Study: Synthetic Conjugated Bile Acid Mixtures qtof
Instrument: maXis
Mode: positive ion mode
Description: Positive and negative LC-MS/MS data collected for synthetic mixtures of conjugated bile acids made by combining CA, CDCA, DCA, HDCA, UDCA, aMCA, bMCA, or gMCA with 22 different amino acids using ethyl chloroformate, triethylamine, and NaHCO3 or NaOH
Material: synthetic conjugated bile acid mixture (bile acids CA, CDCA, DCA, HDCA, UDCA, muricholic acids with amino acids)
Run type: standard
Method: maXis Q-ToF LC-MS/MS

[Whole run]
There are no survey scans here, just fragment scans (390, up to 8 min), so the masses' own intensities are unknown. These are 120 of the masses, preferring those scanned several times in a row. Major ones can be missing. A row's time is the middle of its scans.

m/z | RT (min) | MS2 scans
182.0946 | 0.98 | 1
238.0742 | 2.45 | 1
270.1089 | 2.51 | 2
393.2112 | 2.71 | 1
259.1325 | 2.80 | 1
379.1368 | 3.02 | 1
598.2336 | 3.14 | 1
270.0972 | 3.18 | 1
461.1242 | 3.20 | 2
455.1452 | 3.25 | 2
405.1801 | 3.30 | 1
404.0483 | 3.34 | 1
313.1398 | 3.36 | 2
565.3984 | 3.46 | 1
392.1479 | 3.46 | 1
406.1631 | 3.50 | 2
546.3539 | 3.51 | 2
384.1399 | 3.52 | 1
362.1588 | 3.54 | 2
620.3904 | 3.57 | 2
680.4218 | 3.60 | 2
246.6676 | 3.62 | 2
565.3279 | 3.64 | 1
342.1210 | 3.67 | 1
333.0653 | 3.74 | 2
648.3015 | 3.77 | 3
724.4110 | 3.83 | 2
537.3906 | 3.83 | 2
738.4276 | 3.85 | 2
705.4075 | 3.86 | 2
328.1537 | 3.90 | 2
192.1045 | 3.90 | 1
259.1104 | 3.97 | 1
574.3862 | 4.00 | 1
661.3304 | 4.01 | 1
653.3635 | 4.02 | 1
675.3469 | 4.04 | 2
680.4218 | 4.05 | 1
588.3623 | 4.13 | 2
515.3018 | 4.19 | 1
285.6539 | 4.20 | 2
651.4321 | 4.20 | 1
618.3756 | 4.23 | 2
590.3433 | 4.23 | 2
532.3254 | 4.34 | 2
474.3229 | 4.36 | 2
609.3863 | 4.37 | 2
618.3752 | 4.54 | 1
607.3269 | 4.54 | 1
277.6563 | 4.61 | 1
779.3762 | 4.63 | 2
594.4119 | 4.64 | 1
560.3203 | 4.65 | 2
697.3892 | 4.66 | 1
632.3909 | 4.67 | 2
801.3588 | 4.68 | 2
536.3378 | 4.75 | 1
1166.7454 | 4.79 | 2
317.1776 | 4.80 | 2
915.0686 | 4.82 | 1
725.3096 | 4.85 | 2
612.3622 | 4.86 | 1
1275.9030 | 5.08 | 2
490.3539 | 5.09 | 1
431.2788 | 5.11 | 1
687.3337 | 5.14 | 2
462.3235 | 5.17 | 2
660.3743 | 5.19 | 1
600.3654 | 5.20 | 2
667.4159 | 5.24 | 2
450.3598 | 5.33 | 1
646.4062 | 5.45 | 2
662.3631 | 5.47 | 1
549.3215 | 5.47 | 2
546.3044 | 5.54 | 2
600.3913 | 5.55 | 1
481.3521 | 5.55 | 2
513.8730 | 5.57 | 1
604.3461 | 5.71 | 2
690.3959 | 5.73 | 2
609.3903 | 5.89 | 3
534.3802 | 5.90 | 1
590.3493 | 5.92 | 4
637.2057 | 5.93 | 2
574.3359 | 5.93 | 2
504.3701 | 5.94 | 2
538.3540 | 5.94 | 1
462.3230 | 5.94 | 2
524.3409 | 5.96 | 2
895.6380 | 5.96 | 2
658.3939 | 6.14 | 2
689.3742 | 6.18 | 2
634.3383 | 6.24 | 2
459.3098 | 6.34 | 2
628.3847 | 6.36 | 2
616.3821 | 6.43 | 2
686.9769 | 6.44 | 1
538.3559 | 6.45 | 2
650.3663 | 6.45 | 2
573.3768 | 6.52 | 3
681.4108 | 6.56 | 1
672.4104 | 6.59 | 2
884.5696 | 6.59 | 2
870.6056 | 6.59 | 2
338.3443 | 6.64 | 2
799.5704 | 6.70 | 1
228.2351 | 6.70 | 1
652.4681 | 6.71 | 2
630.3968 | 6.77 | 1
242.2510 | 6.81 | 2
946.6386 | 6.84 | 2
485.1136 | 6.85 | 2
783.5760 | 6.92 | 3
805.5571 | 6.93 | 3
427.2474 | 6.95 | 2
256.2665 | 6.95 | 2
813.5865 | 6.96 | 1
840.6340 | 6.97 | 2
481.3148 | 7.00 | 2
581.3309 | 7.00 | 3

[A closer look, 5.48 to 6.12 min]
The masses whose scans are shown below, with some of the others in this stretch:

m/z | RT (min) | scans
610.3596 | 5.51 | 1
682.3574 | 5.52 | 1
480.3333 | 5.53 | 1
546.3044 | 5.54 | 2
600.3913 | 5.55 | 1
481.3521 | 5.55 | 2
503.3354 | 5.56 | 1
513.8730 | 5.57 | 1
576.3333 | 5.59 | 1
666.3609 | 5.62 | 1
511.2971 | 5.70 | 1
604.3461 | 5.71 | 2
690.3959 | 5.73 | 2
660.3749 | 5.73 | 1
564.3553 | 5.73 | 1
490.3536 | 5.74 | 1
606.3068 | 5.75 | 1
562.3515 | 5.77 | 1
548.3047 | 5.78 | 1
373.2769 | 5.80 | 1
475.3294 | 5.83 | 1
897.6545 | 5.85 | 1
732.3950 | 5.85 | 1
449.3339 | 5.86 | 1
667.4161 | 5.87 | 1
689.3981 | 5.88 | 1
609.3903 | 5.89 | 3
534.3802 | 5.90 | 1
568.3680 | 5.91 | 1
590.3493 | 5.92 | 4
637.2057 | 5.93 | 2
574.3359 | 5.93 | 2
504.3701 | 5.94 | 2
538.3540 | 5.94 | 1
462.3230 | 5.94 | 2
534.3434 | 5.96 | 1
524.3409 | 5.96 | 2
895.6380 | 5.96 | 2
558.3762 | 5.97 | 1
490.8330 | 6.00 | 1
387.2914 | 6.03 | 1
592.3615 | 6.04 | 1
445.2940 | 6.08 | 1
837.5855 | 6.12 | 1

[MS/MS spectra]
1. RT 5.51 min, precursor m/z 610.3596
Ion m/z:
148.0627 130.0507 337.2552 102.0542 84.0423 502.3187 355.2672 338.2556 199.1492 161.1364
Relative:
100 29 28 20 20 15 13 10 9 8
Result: Small ions: 130.0507 C5H8NO3+, 102.0542 C4H8NO2+. Formula: undetermined. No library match.

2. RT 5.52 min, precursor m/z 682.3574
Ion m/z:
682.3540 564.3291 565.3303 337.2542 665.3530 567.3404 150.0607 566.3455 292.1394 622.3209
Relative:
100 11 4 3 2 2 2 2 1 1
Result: Tentative composition C36H53NNaO10+. This ion alone may not settle the call.

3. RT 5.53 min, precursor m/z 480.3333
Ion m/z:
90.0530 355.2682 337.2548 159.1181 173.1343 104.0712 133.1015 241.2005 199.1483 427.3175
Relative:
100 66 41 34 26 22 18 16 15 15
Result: C27H46NO6+; most likely C27H45NO6 as [M+H]+. No structure assigned.

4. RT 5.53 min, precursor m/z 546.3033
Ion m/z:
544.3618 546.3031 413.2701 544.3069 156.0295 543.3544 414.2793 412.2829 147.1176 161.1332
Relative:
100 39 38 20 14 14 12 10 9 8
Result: Small ions: 161.1332 C12H17+, 147.1176 C11H15+. Formula: undetermined. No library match.

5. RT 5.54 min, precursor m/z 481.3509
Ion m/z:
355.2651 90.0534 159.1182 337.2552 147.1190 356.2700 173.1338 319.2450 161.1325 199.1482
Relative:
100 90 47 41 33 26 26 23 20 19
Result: Ion formula C28H49O6+; adduct and structure open.

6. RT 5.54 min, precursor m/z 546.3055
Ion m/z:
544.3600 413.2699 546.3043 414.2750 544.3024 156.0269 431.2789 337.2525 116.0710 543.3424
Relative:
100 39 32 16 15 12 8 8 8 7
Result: Tentative composition C28H45NNaO8+.

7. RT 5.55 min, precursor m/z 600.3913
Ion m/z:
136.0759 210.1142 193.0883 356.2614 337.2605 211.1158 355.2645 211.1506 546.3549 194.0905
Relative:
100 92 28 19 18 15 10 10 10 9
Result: C35H54NO7+; most likely C35H53NO7 as [M+H]+. No structure assigned. Likely class: Steroids and steroid derivatives.
Peak assignments:
  136.0759 = C8H10NO+
  193.0883 = C11H13O3+
  210.1142 = C11H16NO3+
  211.1506 = C16H19+
  337.2605 = C17H37O6+
  355.2645 = C24H35O2+
  356.2614 = C23H34NO2+
Chance of each structure for C35H53NO7 [M+H]+:
  COC(=O)C(Cc1ccc(OC)cc1)NC(=O)CCC(C)C1CCC2C3C(O)CC4CC(O)CCC4(C)C3CC(O)C12C, p=0.39
  something else, p=0.61

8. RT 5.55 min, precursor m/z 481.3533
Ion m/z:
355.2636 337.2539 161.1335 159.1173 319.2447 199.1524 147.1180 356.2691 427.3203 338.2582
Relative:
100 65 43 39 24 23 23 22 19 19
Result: Ion formula C28H49O6+; adduct and structure open.

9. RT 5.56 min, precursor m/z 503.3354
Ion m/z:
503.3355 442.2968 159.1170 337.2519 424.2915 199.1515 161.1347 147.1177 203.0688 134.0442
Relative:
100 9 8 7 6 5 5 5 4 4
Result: Small ions: 147.1177 C11H15+. Formula: undetermined. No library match.

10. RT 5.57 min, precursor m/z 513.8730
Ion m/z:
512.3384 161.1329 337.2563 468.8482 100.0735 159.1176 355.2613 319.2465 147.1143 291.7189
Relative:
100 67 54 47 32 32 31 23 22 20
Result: Small ions: 161.1329 C12H17+, 159.1176 C12H15+. Formula: undetermined. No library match.

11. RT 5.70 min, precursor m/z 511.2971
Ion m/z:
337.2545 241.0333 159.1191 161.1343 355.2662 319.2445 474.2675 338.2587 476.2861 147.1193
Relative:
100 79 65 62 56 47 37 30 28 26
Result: Small ions: 161.1343 C12H17+. Formula: undetermined. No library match.

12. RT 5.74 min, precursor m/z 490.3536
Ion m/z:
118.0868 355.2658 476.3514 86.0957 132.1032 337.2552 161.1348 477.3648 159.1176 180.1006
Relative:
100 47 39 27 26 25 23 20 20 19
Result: Ion formula C29H48NO5+; adduct and structure open. Likely class: Steroids and steroid derivatives.
Peak assignments:
  86.0957 = C5H12N+
  118.0868 = C5H12NO2+
  132.1032 = C6H14NO2+
  159.1176 = C12H15+
  355.2658 = C24H35O2+
Chance of each structure for C29H47NO5 [M+H]+:
  7-oxovalinolithocholic acid, CC(C)C(NC(=O)CCC(C)C1CCC2C3C(=O)CC4CC(O)CCC4(C)C3CCC12C)C(=O)O, p=0.13
  CC(C)C(NC(=O)CCC(C)C1CCC2C3CC(=O)C4CC(O)CCC4(C)C3CCC12C)C(=O)O (in silico), p=0.06
  something else, p=0.81

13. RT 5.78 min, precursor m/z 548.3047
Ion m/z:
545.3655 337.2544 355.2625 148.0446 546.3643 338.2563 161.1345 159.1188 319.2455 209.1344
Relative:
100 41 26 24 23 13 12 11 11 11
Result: Small ions: 161.1345 C12H17+, 159.1188 C12H15+. Formula: undetermined. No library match.

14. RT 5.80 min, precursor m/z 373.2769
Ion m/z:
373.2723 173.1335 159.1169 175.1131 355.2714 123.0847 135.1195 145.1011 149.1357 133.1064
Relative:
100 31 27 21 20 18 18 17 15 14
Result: Tentative composition C24H37O3+.

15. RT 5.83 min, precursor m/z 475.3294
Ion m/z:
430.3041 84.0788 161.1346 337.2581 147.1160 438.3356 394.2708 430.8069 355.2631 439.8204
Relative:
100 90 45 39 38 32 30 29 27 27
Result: Formula: undetermined. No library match.

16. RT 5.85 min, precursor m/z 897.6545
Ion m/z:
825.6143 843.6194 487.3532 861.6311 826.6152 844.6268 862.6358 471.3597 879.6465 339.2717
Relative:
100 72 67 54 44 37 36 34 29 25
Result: Precursor loses H2O to 879.6465, 2 H2O to 861.6311. Formula: undetermined. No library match.

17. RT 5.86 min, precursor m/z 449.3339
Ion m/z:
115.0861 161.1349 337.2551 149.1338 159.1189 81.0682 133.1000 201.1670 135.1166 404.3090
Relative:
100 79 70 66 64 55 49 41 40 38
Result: Small ions: 159.1189 C12H15+, 149.1338 C11H17+, 115.0861 C5H11N2O+. Formula: undetermined. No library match.

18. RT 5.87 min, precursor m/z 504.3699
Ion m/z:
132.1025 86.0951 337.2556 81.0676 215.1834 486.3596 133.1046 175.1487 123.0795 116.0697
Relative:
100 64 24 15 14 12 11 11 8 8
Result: Ion formula C30H50NO5+; adduct and structure open.

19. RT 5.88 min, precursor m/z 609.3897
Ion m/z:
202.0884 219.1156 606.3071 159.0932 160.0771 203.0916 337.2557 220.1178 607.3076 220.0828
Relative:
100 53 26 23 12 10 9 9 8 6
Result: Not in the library, but it fragments like Trp-bMCA (CC(CCC(=O)NC(Cc1c[nH]c2ccccc12)C(=O)O)C1CCC2C3C(O)C(O)C4CC(O)CCC4(C)C3CCC12C) offset by +14.0157 = +CH2. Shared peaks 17, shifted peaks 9. Likely C36H52N2O6, observed as [M+H]+. Likely change: one more CH2 (methylated form or homolog). The scaffold is a hypothesis.
Peak assignments:
  159.0932 = C10H11N2+
  160.0771 = C10H10NO+
  202.0884 = C12H12NO2+
  219.1156 = C12H15N2O2+
  337.2557 = C24H33O+

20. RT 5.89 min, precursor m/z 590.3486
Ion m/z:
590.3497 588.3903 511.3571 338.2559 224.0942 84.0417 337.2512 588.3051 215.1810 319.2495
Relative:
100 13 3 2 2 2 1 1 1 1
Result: Ion formula C31H53NNaO6S+; adduct and structure open. This ion alone may not settle the call.

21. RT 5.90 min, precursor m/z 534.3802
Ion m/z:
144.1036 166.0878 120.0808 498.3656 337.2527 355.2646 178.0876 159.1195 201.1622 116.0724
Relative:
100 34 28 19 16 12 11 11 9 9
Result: Tentative composition C31H52NO6+.
Peak assignments:
  116.0724 = C5H10NO2+
  120.0808 = C8H10N+
  144.1036 = C7H14NO2+
  166.0878 = C9H12NO2+
  178.0876 = C10H12NO2+
  355.2646 = C24H35O2+

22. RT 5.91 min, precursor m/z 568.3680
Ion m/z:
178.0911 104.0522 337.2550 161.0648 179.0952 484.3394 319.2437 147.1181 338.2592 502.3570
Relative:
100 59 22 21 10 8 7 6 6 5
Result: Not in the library, but it fragments like Met-bMCA (CSCCC(NC(=O)CCC(C)C1CCC2C3C(O)C(O)C4CC(O)CCC4(C)C3CCC12C)C(=O)O) offset by +28.0313 = +C2H4. 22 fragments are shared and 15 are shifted. So [M+H]+ of C31H53NO6S.
Peak assignments:
  104.0522 = C4H10NS+
  147.1181 = C11H15+
  161.0648 = C7H13O2S+
  178.0911 = C7H16NO2S+
  337.2550 = C21H37OS+

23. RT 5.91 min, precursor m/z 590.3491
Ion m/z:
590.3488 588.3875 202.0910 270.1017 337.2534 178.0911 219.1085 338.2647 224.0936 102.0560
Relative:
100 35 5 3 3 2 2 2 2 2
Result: Comes out with scan 22, and together they fit one molecule, C31H53NO6S, as [M+H]+ there and [M+Na]+ here. So this ion is probably C31H53NNaO6S+.

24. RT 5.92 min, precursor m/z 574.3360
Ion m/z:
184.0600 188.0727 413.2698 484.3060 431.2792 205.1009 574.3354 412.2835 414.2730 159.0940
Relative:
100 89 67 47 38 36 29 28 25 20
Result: Tentative composition C30H49NNaO8+. Likely class: Steroids and steroid derivatives.
Peak assignments:
  188.0727 = C11H10NO2+
  412.2835 = C24H39NNaO3+
  574.3354 = C30H49NNaO8+ precursor

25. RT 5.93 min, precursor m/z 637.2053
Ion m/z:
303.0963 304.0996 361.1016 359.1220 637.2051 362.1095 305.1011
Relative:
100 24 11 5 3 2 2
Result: Ranked ion formulas (unconfirmed): C30H38O13P+, score 0.18. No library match.

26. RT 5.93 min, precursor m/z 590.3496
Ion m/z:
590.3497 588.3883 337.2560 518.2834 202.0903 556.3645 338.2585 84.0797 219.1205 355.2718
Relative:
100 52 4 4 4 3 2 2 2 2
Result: Appears at about the same time as scan 22, and together they fit one molecule, C31H53NO6S, as [M+H]+ there and [M+Na]+ here. So this ion is probably C31H53NNaO6S+.

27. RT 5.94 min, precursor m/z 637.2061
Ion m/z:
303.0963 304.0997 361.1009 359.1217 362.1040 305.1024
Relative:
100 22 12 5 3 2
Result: Ranked ion formulas (unconfirmed): C30H38O13P+, score 0.21. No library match.

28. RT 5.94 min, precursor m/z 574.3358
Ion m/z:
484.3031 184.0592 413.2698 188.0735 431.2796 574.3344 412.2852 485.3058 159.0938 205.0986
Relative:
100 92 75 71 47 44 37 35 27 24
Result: Tentative composition C30H49NNaO8+. Likely class: Steroids and steroid derivatives.
Peak assignments:
  184.0592 = C6H11NNaO4+
  412.2852 = C24H39NNaO3+
  574.3344 = C30H49NNaO8+ precursor

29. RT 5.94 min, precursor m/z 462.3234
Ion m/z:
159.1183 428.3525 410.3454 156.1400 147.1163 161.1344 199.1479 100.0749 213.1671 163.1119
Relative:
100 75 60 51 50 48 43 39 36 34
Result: Tentative composition C27H44NO5+.

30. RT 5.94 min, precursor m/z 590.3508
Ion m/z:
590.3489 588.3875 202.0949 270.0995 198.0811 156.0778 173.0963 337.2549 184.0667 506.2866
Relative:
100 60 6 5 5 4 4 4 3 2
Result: Appears at about the same time as scan 22, and the two masses fit one molecule, C31H53NO6S, as [M+H]+ there and [M+Na]+ here. The ion is then C31H53NNaO6S+.

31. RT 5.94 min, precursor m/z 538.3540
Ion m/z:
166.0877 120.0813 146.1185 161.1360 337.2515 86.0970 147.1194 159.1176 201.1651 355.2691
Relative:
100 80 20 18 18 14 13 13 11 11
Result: Ion formula C33H48NO5+; adduct and structure open. Likely class: Steroids and steroid derivatives.
Peak assignments:
  86.0970 = C5H12N+
  120.0813 = C8H10N+
  146.1185 = C7H16NO2+
  159.1176 = C12H15+
  166.0877 = C9H12NO2+
  201.1651 = C15H21+

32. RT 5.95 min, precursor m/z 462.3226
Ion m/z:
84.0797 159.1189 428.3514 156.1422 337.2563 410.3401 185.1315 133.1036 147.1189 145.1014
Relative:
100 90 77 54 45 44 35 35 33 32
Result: Tentative composition C27H44NO5+.

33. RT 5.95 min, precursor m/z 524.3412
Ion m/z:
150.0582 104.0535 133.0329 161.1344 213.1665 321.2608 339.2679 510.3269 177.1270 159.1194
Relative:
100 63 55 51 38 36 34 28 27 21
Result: Likely Met-CDCA, CSCCC(NC(=O)CCC(C)C1CCC2C3C(O)CC4CC(O)CCC4(C)C3CCC12C)C(=O)O or a close isomer (C29H49NO5S, [M+H]+). Likely class: Steroids and steroid derivatives.
Peak assignments:
  104.0535 = C4H10NS+
  133.0329 = C5H9O2S+
  150.0582 = C5H12NO2S+
  161.1344 = C12H17+
  177.1270 = C12H17O+
  213.1665 = C16H21+
  321.2608 = C21H37S+
  339.2679 = C24H35O+
  510.3269 = C28H48NO5S+ (loss of CH2)
Chance of each structure for C29H49NO5S [M+H]+:
  Met-CDCA, CSCCC(NC(=O)CCC(C)C1CCC2C3C(O)CC4CC(O)CCC4(C)C3CCC12C)C(=O)O, p=0.14
  Met-HDCA, CSCCC(NC(=O)CCC(C)C1CCC2C3CC(O)C4CC(O)CCC4(C)C3CCC12C)C(=O)O (in silico), p=0.03
  something else, p=0.83

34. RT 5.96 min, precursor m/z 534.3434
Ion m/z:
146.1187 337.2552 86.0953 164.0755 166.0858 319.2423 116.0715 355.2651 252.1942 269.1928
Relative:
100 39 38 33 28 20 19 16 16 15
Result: Tentative composition C30H48NO7+.
Peak assignments:
  116.0715 = C5H10NO2+
  146.1187 = C7H16NO2+
  166.0858 = C9H12NO2+
  269.1928 = C19H25O+
  337.2552 = C24H33O+
  355.2651 = C24H35O2+

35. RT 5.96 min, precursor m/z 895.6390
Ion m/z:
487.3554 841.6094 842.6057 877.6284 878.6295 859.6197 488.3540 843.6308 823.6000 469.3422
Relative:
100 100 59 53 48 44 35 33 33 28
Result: Precursor loses H2O to 877.6284, 2 H2O to 859.6197, 3 H2O to 841.6094. Formula: undetermined. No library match.

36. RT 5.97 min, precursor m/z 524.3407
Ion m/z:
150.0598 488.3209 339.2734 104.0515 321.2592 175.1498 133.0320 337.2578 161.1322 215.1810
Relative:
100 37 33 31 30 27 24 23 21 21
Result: C29H49NO5S, [M+H]+: Met-CDCA or an isomer (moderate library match). CSCCC(NC(=O)CCC(C)C1CCC2C3C(O)CC4CC(O)CCC4(C)C3CCC12C)C(=O)O Ambiguous: Met-HDCA (CSCCC(NC(=O)CCC(C)C1CCC2C3CC(O)C4CC(O)CCC4(C)C3CCC12C)C(=O)O) fits too.
Peak assignments:
  133.0320 = C5H9O2S+
  150.0598 = C5H12NO2S+
  161.1322 = C12H17+
  175.1498 = C13H19+
  215.1810 = C16H23+
  339.2734 = C21H39OS+
  488.3209 = C29H46NO3S+ (loss of 2 H2O)

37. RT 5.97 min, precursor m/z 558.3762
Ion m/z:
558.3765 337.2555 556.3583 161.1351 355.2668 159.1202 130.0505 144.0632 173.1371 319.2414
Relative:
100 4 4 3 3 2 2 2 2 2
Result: Ion formula C31H53NNaO6+; adduct and structure open. This ion alone may not settle the call.

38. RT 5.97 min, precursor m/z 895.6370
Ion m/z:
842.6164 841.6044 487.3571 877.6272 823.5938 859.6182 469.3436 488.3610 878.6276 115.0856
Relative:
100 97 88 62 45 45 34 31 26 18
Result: Precursor loses H2O to 877.6272, 2 H2O to 859.6182, 3 H2O to 841.6044. Formula: undetermined. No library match.

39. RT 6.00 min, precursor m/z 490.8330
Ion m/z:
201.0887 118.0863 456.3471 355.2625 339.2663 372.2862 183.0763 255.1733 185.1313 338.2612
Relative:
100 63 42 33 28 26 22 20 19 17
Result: Small ions: 118.0863 C5H12NO2+. Formula: undetermined. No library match.

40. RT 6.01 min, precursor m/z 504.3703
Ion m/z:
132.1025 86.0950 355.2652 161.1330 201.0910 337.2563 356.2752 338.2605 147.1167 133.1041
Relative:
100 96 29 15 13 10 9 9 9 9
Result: C30H50NO5+; most likely C30H49NO5 as [M+H]+. No structure assigned.
Peak assignments:
  132.1025 = C6H14NO2+
  147.1167 = C11H15+
  161.1330 = C12H17+
  201.0910 = C13H13O2+
  355.2652 = C24H35O2+

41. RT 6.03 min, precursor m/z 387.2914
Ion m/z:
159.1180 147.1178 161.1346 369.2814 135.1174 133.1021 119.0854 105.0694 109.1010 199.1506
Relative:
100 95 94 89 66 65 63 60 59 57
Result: Likely COC(=O)CCC(C)C1CCC2C3C(O)C(O)C4CC(O)CCC4(C)C3CCC12C or a close isomer (C25H42O5, [M+H-2H2O]+). Likely class: Steroids and steroid derivatives.
Peak assignments:
  105.0694 = C8H9+
  109.1010 = C8H13+
  119.0854 = C9H11+
  133.1021 = C10H13+
  135.1174 = C10H15+
  147.1178 = C11H15+
  159.1180 = C12H15+
  199.1506 = C15H19+
  369.2814 = C25H37O2+ (loss of H2O)
Chance of each structure:
  COC(=O)CCC(C)C1CCC2C3C(O)C(O)C4CC(O)CCC4(C)C3CCC12C as [M+H-2H2O]+, p=0.22
  COC(=O)CCC(C)C1CCC2C3C(O)CC4(O)CC(O)CCC4(C)C3CCC12C as [M+H-2H2O]+, p=0.08
  COC(=O)CCC(C)C1CCC2C3CC(=O)C4CC(O)CCC4(C)C3CCC12C as [M+H-H2O]+, p=0.04
  something else, p=0.66

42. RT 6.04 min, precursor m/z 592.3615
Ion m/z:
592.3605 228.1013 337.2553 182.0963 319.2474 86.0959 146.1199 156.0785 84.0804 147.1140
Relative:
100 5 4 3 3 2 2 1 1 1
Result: C34H51NNaO6+; most likely C34H51NO6 as [M+Na]+. No structure assigned. This ion alone may not settle the call.
Peak assignments:
  84.0804 = C5H10N+
  86.0959 = C5H12N+
  156.0785 = C9H11NNa+
  319.2474 = C17H35O5+
  337.2553 = C24H33O+

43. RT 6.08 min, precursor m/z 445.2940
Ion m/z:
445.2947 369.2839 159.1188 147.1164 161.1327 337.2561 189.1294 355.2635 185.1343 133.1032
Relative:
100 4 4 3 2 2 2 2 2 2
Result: Comes out with scan 41, and together they fit one molecule, C25H42O5, as [M+H-2H2O]+ there and [M+Na]+ here. The ion is then C25H42NaO5+.
Peak assignments:
  159.1188 = C12H15+
  161.1327 = C12H17+
  185.1343 = C14H17+
  189.1294 = C13H17O+
  337.2561 = C24H33O+
  445.2947 = C25H42NaO5+ precursor
Chance of each structure for C25H42O5 [M+Na]+:
  Cholic Acid, Methyl Ester, COC(=O)CCC(C)C1CCC2C3C(O)CC4CC(O)CCC4(C)C3CC(O)C12C, p=0.24
  COC(=O)CCC(C)C1CC(O)C2C3C(O)CC4CC(O)CCC4(C)C3CCC12C, p=0.06
  COC(=O)CCC(C)C1CCC2C3C(O)C(O)C4CC(O)CCC4(C)C3CCC12C, p=0.04
  something else, p=0.66

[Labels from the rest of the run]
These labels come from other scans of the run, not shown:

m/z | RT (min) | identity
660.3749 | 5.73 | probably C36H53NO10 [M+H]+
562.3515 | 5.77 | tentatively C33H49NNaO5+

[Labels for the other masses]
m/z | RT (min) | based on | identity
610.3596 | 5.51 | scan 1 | no label
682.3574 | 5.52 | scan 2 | tentatively C36H53NNaO10+
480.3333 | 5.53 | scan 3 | probably C27H45NO6 [M+H]+
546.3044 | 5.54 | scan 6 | tentatively C28H45NNaO8+
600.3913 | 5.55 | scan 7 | probably C35H53NO7 [M+H]+
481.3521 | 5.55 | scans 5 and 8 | probably C28H49O6+
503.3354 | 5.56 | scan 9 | no label
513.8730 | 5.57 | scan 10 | no label
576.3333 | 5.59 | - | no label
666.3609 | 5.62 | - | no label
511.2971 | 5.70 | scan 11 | no label
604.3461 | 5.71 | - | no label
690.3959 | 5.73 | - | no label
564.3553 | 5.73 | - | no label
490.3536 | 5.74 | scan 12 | C29H48NO5+
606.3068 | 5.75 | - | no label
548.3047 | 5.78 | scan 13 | no label
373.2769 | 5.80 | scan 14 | tentatively C24H37O3+
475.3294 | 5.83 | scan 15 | no label
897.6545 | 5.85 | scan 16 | no label
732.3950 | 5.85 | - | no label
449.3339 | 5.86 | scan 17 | no label
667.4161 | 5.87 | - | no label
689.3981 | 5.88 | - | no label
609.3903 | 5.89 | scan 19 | probably C36H52N2O6 [M+H]+
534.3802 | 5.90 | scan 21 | tentatively C31H52NO6+
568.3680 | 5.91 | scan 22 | probably C31H53NO6S [M+H]+
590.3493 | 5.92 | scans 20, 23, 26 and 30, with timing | probably [M+Na]+ of the molecule that gives 568.3680 (C31H53NO6S)
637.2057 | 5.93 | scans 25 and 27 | no label
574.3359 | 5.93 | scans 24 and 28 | tentatively C30H49NNaO8+
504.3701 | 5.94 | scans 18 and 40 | probably C30H49NO5 [M+H]+
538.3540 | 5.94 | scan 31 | C33H48NO5+
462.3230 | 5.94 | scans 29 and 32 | tentatively C27H44NO5+
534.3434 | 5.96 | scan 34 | tentatively C30H48NO7+
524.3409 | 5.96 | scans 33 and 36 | likely Met-CDCA or an isomer, C29H49NO5S [M+H]+
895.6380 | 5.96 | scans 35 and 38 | no label
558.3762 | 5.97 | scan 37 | probably C31H53NNaO6+
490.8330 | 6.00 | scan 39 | no label
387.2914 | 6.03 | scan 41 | likely COC(=O)CCC(C)C1CCC2C3C(O)C(O)C4CC(O)CCC4(C)C3CCC12C or an isomer, C25H42O5 [M+H-2H2O]+
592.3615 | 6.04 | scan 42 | probably C34H51NO6 [M+Na]+
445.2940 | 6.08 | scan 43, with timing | probably [M+Na]+ of the molecule that gives 387.2914 (C25H42O5)
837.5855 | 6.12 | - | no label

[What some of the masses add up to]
- At 5.91 min, 2 masses probably come from one molecule, C31H53NO6S: 568.3680 [M+H]+ and 590.3493 [M+Na]+.
- At 6.03 min, 2 masses probably come from one molecule, likely COC(=O)CCC(C)C1CCC2C3C(O)C(O)C4CC(O)CCC4(C)C3CCC12C or an isomer (C25H42O5): 387.2914 [M+H-2H2O]+ and 445.2940 [M+Na]+.